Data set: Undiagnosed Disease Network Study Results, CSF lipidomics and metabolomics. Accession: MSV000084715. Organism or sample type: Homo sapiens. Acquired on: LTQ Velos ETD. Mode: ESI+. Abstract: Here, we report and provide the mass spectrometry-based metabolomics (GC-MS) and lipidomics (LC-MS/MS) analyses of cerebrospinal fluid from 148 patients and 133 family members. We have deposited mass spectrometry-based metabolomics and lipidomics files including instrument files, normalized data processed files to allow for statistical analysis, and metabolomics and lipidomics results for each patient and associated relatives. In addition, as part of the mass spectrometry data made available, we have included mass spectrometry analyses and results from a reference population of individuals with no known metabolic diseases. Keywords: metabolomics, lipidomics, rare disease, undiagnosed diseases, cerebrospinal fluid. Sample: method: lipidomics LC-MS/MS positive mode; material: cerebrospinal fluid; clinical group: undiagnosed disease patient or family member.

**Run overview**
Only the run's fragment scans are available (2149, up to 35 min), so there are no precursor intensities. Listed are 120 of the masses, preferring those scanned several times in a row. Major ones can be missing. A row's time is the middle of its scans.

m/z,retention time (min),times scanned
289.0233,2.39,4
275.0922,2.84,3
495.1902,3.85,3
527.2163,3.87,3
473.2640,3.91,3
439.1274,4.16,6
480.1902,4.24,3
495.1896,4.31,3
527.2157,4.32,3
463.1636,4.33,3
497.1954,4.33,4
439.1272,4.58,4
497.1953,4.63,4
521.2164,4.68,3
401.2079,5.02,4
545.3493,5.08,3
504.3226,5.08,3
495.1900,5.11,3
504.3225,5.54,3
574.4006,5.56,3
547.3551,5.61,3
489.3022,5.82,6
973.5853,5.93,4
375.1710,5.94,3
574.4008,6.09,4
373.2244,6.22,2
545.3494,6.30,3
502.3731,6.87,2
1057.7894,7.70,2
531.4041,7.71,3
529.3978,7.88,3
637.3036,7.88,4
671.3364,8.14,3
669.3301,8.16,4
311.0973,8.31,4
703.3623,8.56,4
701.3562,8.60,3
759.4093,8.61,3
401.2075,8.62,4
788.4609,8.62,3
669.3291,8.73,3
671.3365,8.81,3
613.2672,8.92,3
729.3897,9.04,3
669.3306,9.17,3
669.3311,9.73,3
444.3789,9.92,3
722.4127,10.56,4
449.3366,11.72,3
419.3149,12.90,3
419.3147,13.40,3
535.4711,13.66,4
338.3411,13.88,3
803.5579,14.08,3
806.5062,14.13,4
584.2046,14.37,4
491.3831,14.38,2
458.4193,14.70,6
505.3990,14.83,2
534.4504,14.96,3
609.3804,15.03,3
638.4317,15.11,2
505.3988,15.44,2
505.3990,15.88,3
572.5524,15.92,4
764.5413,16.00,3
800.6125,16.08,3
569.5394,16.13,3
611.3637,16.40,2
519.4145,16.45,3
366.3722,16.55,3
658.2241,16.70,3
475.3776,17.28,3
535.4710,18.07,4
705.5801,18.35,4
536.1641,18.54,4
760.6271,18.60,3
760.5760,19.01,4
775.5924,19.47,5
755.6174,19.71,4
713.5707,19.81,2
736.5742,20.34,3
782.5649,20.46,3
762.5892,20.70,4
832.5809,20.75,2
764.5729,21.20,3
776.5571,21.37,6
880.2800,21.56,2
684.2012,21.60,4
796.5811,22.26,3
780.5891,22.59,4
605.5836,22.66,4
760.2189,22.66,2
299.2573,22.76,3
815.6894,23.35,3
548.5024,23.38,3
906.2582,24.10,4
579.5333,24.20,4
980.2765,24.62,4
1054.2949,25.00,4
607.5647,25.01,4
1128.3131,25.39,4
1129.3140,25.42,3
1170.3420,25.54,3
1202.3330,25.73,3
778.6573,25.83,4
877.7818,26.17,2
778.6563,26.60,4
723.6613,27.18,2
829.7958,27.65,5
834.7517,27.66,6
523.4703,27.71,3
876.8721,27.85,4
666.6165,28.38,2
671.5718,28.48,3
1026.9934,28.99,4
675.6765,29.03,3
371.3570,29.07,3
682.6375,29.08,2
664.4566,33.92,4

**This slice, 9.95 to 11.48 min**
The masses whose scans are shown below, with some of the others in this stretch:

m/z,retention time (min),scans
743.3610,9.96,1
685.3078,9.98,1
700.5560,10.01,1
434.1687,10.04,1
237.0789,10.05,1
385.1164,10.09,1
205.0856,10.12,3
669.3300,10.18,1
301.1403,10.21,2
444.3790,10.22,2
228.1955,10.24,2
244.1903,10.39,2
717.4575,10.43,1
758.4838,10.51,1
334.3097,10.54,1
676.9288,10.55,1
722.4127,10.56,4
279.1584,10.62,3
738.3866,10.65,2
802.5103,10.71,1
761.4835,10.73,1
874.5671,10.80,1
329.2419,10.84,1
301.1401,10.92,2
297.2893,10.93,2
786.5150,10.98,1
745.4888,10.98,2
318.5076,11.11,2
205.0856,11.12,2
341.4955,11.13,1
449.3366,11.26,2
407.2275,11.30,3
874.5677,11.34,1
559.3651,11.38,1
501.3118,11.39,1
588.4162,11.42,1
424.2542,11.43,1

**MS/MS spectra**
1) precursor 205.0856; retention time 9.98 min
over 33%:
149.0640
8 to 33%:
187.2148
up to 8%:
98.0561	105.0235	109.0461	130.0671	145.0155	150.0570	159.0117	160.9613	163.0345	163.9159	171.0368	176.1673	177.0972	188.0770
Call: Ion formula probably C12H13O3+. This scan alone may not settle the call. Much of the strong signal is not assigned to this ion.

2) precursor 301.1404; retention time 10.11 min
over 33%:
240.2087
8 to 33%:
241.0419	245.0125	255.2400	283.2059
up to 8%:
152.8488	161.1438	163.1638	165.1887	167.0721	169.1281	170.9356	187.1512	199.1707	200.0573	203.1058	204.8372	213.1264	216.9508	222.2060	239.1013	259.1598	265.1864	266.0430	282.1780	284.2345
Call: Ion formula probably C16H22NaO4+.

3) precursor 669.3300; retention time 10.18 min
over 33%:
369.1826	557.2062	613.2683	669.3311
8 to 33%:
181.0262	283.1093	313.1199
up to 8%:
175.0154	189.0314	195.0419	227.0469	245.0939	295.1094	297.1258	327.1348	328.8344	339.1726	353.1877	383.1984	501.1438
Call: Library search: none. Ranked ion formulas (unconfirmed): C41H46N2NaO5+ 0.18. Losses from the precursor: C4H8 to 613.2683.

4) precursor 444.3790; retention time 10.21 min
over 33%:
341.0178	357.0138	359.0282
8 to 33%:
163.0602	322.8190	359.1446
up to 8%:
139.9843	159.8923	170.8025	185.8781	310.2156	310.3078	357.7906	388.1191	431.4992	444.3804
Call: Likely siloxane background ion.

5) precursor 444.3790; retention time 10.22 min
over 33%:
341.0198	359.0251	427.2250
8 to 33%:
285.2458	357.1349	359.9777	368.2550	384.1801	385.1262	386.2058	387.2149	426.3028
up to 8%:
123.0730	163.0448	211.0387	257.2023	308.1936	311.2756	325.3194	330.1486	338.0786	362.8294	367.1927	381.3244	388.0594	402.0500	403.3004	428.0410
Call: Likely siloxane background ion. This scan alone may not settle the call.

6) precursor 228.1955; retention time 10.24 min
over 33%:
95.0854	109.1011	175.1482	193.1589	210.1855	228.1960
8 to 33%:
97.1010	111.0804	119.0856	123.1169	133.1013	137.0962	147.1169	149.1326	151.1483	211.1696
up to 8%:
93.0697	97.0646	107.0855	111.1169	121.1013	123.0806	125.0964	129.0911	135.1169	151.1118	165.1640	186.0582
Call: Fragments: 210.1855 C13H24NO+, 175.1482 C13H19+, 109.1011 C8H13+, 95.0854 C7H11+. Ion formula C13H26NO2+; adduct and structure open. Class: Fatty Acyls.

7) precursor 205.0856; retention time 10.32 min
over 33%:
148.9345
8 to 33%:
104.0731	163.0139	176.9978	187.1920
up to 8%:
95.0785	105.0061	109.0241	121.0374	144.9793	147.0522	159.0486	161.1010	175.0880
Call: Ion formula probably C12H13O3+. This scan alone may not settle the call. Much of the strong signal is not assigned to this ion.

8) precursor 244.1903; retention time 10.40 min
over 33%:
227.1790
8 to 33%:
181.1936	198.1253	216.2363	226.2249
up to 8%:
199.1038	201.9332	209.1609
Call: Ion formula probably C13H26NO3+. Much of the strong signal is not assigned to this ion.

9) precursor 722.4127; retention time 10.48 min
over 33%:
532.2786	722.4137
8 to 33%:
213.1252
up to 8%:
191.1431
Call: Peaks explained: 213.1252 C13H18NaO+, 191.1431 C13H19O+. Tentatively Antioxidant TH-1790, Cc1cc(C(C)(C)C)c(O)c(C)c1Cn1c(=O)n(Cc2c(C)cc(C(C)(C)C)c(O)c2C)c(=O)n(Cc2c(C)cc(C(C)(C)C)c(O)c2C)c1=O (C42H57N3O6, [M+Na]+). Class: Benzene and substituted derivatives.
Structure candidates for C42H57N3O6 [M+Na]+, most likely first:
Antioxidant TH-1790, Cc1cc(C(C)(C)C)c(O)c(C)c1Cn1c(=O)n(Cc2c(C)cc(C(C)(C)C)c(O)c2C)c(=O)n(Cc2c(C)cc(C(C)(C)C)c(O)c2C)c1=O, p=0.57
CCc1cc(Cn2c(=O)n(Cc3cc(CC)c(O)c(C(C)(C)C)c3)c(=O)n(Cc3cc(CC)c(O)c(C(C)(C)C)c3)c2=O)cc(C(C)(C)C)c1O, p=0.04
CC(C)c1cc(Cn2c(=O)n(Cc3cc(C(C)C)c(O)c(C(C)C)c3)c(=O)n(Cc3cc(C(C)C)c(O)c(C(C)C)c3)c2=O)cc(C(C)C)c1O, p=0.04
not listed, p=0.35

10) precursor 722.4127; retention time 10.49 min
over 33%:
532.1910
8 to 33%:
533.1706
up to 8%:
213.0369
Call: Ion formula probably C42H57N3NaO6+. This scan alone may not settle the call. Much of the strong signal is not assigned to this ion.

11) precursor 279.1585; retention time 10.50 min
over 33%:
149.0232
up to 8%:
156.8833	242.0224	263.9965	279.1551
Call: C16H23O4+; most likely C16H22O4 as [M+H]+. No structure assigned. Class: Benzene and substituted derivatives.

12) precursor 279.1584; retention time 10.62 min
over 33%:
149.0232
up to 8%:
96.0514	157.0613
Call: C16H23O4+; most likely C16H22O4 as [M+H]+. No structure assigned. Class: Benzene and substituted derivatives.

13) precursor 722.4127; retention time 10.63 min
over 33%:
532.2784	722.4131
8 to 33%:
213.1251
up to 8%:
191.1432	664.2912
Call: Peaks explained: 213.1251 C13H18NaO+, 191.1432 C13H19O+. Tentatively Antioxidant TH-1790, Cc1cc(C(C)(C)C)c(O)c(C)c1Cn1c(=O)n(Cc2c(C)cc(C(C)(C)C)c(O)c2C)c(=O)n(Cc2c(C)cc(C(C)(C)C)c(O)c2C)c1=O (C42H57N3O6, [M+Na]+). Class: Benzene and substituted derivatives.
Structure candidates for C42H57N3O6 [M+Na]+, most likely first:
Antioxidant TH-1790, Cc1cc(C(C)(C)C)c(O)c(C)c1Cn1c(=O)n(Cc2c(C)cc(C(C)(C)C)c(O)c2C)c(=O)n(Cc2c(C)cc(C(C)(C)C)c(O)c2C)c1=O, p=0.57
CCc1cc(Cn2c(=O)n(Cc3cc(CC)c(O)c(C(C)(C)C)c3)c(=O)n(Cc3cc(CC)c(O)c(C(C)(C)C)c3)c2=O)cc(C(C)(C)C)c1O, p=0.04
CC(C)c1cc(Cn2c(=O)n(Cc3cc(C(C)C)c(O)c(C(C)C)c3)c(=O)n(Cc3cc(C(C)C)c(O)c(C(C)C)c3)c2=O)cc(C(C)C)c1O, p=0.04
not listed, p=0.35

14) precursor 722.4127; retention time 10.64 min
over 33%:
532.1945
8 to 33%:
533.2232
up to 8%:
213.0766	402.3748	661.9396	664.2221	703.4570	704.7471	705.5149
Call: Ion formula probably C42H57N3NaO6+. This scan alone may not settle the call.

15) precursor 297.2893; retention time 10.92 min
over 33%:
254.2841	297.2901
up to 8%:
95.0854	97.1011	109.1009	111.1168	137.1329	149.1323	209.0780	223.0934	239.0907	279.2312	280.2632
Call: Assigned ions: 280.2632 C18H34NO+, 254.2841 C17H36N+, 97.1011 C7H13+. [M+H]+ of C18H36N2O; a weak lead is [(Z)-heptadec-8-enyl]urea, CCCCCCCCC=CCCCCCCCNC(N)=O or something close to it. Class: Carboximidic acids and derivatives.

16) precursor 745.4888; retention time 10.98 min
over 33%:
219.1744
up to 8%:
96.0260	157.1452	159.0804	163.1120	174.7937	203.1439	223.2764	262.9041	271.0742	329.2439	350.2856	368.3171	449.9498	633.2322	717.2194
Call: C44H65N4O6+; most likely C44H61N3O6 as [M+NH4]+. No structure assigned. This ion alone may not settle the call.

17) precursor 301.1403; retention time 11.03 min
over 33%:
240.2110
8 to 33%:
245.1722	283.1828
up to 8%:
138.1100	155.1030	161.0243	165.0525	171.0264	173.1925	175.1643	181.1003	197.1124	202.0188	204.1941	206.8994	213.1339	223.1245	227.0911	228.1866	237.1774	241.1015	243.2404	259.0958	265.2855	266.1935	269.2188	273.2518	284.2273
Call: Ion formula C16H22NaO4+; adduct and structure open. This ion alone may not settle the call.

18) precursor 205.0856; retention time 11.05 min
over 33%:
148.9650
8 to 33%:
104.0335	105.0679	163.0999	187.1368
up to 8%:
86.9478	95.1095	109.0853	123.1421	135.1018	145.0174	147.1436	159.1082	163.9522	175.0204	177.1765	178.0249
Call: Ion formula probably C12H13O3+. This scan alone may not settle the call. Much of the strong signal is not assigned to this ion.

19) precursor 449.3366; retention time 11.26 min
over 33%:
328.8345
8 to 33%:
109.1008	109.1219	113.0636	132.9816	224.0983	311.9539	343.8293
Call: Ion formula probably C26H45N2O4+. This scan alone may not settle the call.

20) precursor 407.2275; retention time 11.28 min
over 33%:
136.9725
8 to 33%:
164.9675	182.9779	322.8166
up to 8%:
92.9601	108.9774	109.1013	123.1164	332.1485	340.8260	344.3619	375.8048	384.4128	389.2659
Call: Fragments: 182.9779 C4H7O4S2+, 164.9675 C4H5O3S2+, 136.9725 C3H5O2S2+, 108.9774 C2H5OS2+. C20H39O4S2+; most likely C20H38O4S2 as [M+H]+. No structure assigned.
Structure candidates for C20H38O4S2 [M+H]+, most likely first:
CCCCC(CC)COC(=O)CSSCC(=O)OCC(CC)CCCC, p=0.08
CC(C)CCCCCOC(=O)CSSCC(=O)OCCCCCC(C)C, p=0.05
CCCCCCCCCCCCCCCCOC(=O)CSSCC(=O)O (in silico), p=0.04
CC(C)CCC(C)COC(=O)CSSCC(=O)OCC(C)CCC(C)C, p=0.03
CCCCC(CCC)OC(=O)CSSCC(=O)OC(CCC)CCCC, p=0.03
not listed, p=0.77

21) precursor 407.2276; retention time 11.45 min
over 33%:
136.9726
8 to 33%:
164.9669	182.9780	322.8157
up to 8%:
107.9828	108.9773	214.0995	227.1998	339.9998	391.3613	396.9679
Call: Fragment formulas: 182.9780 C4H7O4S2+, 136.9726 C3H5O2S2+. C20H39O4S2+; most likely C20H38O4S2 as [M+H]+. No structure assigned.
Structure candidates for C20H38O4S2 [M+H]+, most likely first:
CCCCC(CC)COC(=O)CSSCC(=O)OCC(CC)CCCC, p=0.08
CC(C)CCCCCOC(=O)CSSCC(=O)OCCCCCC(C)C, p=0.05
CCCCCCCCCCCCCCCCOC(=O)CSSCC(=O)O (in silico), p=0.04
CC(C)CCC(C)COC(=O)CSSCC(=O)OCC(C)CCC(C)C, p=0.03
CCCCC(CCC)OC(=O)CSSCC(=O)OC(CCC)CCCC, p=0.03
not listed, p=0.77

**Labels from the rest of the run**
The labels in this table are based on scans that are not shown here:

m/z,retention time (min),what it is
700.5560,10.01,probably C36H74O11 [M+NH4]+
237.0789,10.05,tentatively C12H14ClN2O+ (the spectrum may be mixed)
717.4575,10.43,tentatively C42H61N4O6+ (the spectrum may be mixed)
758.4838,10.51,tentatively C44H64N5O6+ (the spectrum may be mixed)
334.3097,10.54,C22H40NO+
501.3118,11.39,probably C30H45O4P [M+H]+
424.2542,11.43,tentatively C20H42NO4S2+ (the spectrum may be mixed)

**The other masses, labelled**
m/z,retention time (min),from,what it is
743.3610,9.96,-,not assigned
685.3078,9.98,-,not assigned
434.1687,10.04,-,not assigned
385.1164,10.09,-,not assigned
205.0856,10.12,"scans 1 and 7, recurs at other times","tentatively C12H13O3+ (the spectrum may be mixed) (perhaps background, or a peak's tail)"
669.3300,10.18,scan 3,not assigned
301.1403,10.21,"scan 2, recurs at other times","tentatively C16H22NaO4+ (perhaps background, or a peak's tail)"
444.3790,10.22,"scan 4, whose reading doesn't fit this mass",not assigned
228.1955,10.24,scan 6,C13H26NO2+
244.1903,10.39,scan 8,tentatively C13H26NO3+ (the spectrum may be mixed)
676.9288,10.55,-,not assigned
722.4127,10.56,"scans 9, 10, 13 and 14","tentatively Antioxidant TH-1790, C42H57N3O6 [M+Na]+, usually a lab contaminant"
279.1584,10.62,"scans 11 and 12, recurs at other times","probably C16H22O4 [M+H]+ (perhaps background, or a peak's tail)"
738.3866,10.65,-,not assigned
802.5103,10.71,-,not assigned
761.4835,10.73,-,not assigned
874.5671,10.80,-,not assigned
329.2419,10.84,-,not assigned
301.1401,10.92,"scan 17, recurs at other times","probably C16H22NaO4+ (perhaps background, or a peak's tail)"
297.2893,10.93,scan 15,"tentatively [(Z)-heptadec-8-enyl]urea or an isomer, C18H36N2O [M+H]+"
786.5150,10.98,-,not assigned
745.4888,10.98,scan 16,probably C44H61N3O6 [M+NH4]+
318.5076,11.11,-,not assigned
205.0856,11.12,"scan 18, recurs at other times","tentatively C12H13O3+ (the spectrum may be mixed) (perhaps background, or a peak's tail)"
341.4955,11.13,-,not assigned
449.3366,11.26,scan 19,tentatively C26H45N2O4+
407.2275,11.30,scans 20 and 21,probably C20H38O4S2 [M+H]+
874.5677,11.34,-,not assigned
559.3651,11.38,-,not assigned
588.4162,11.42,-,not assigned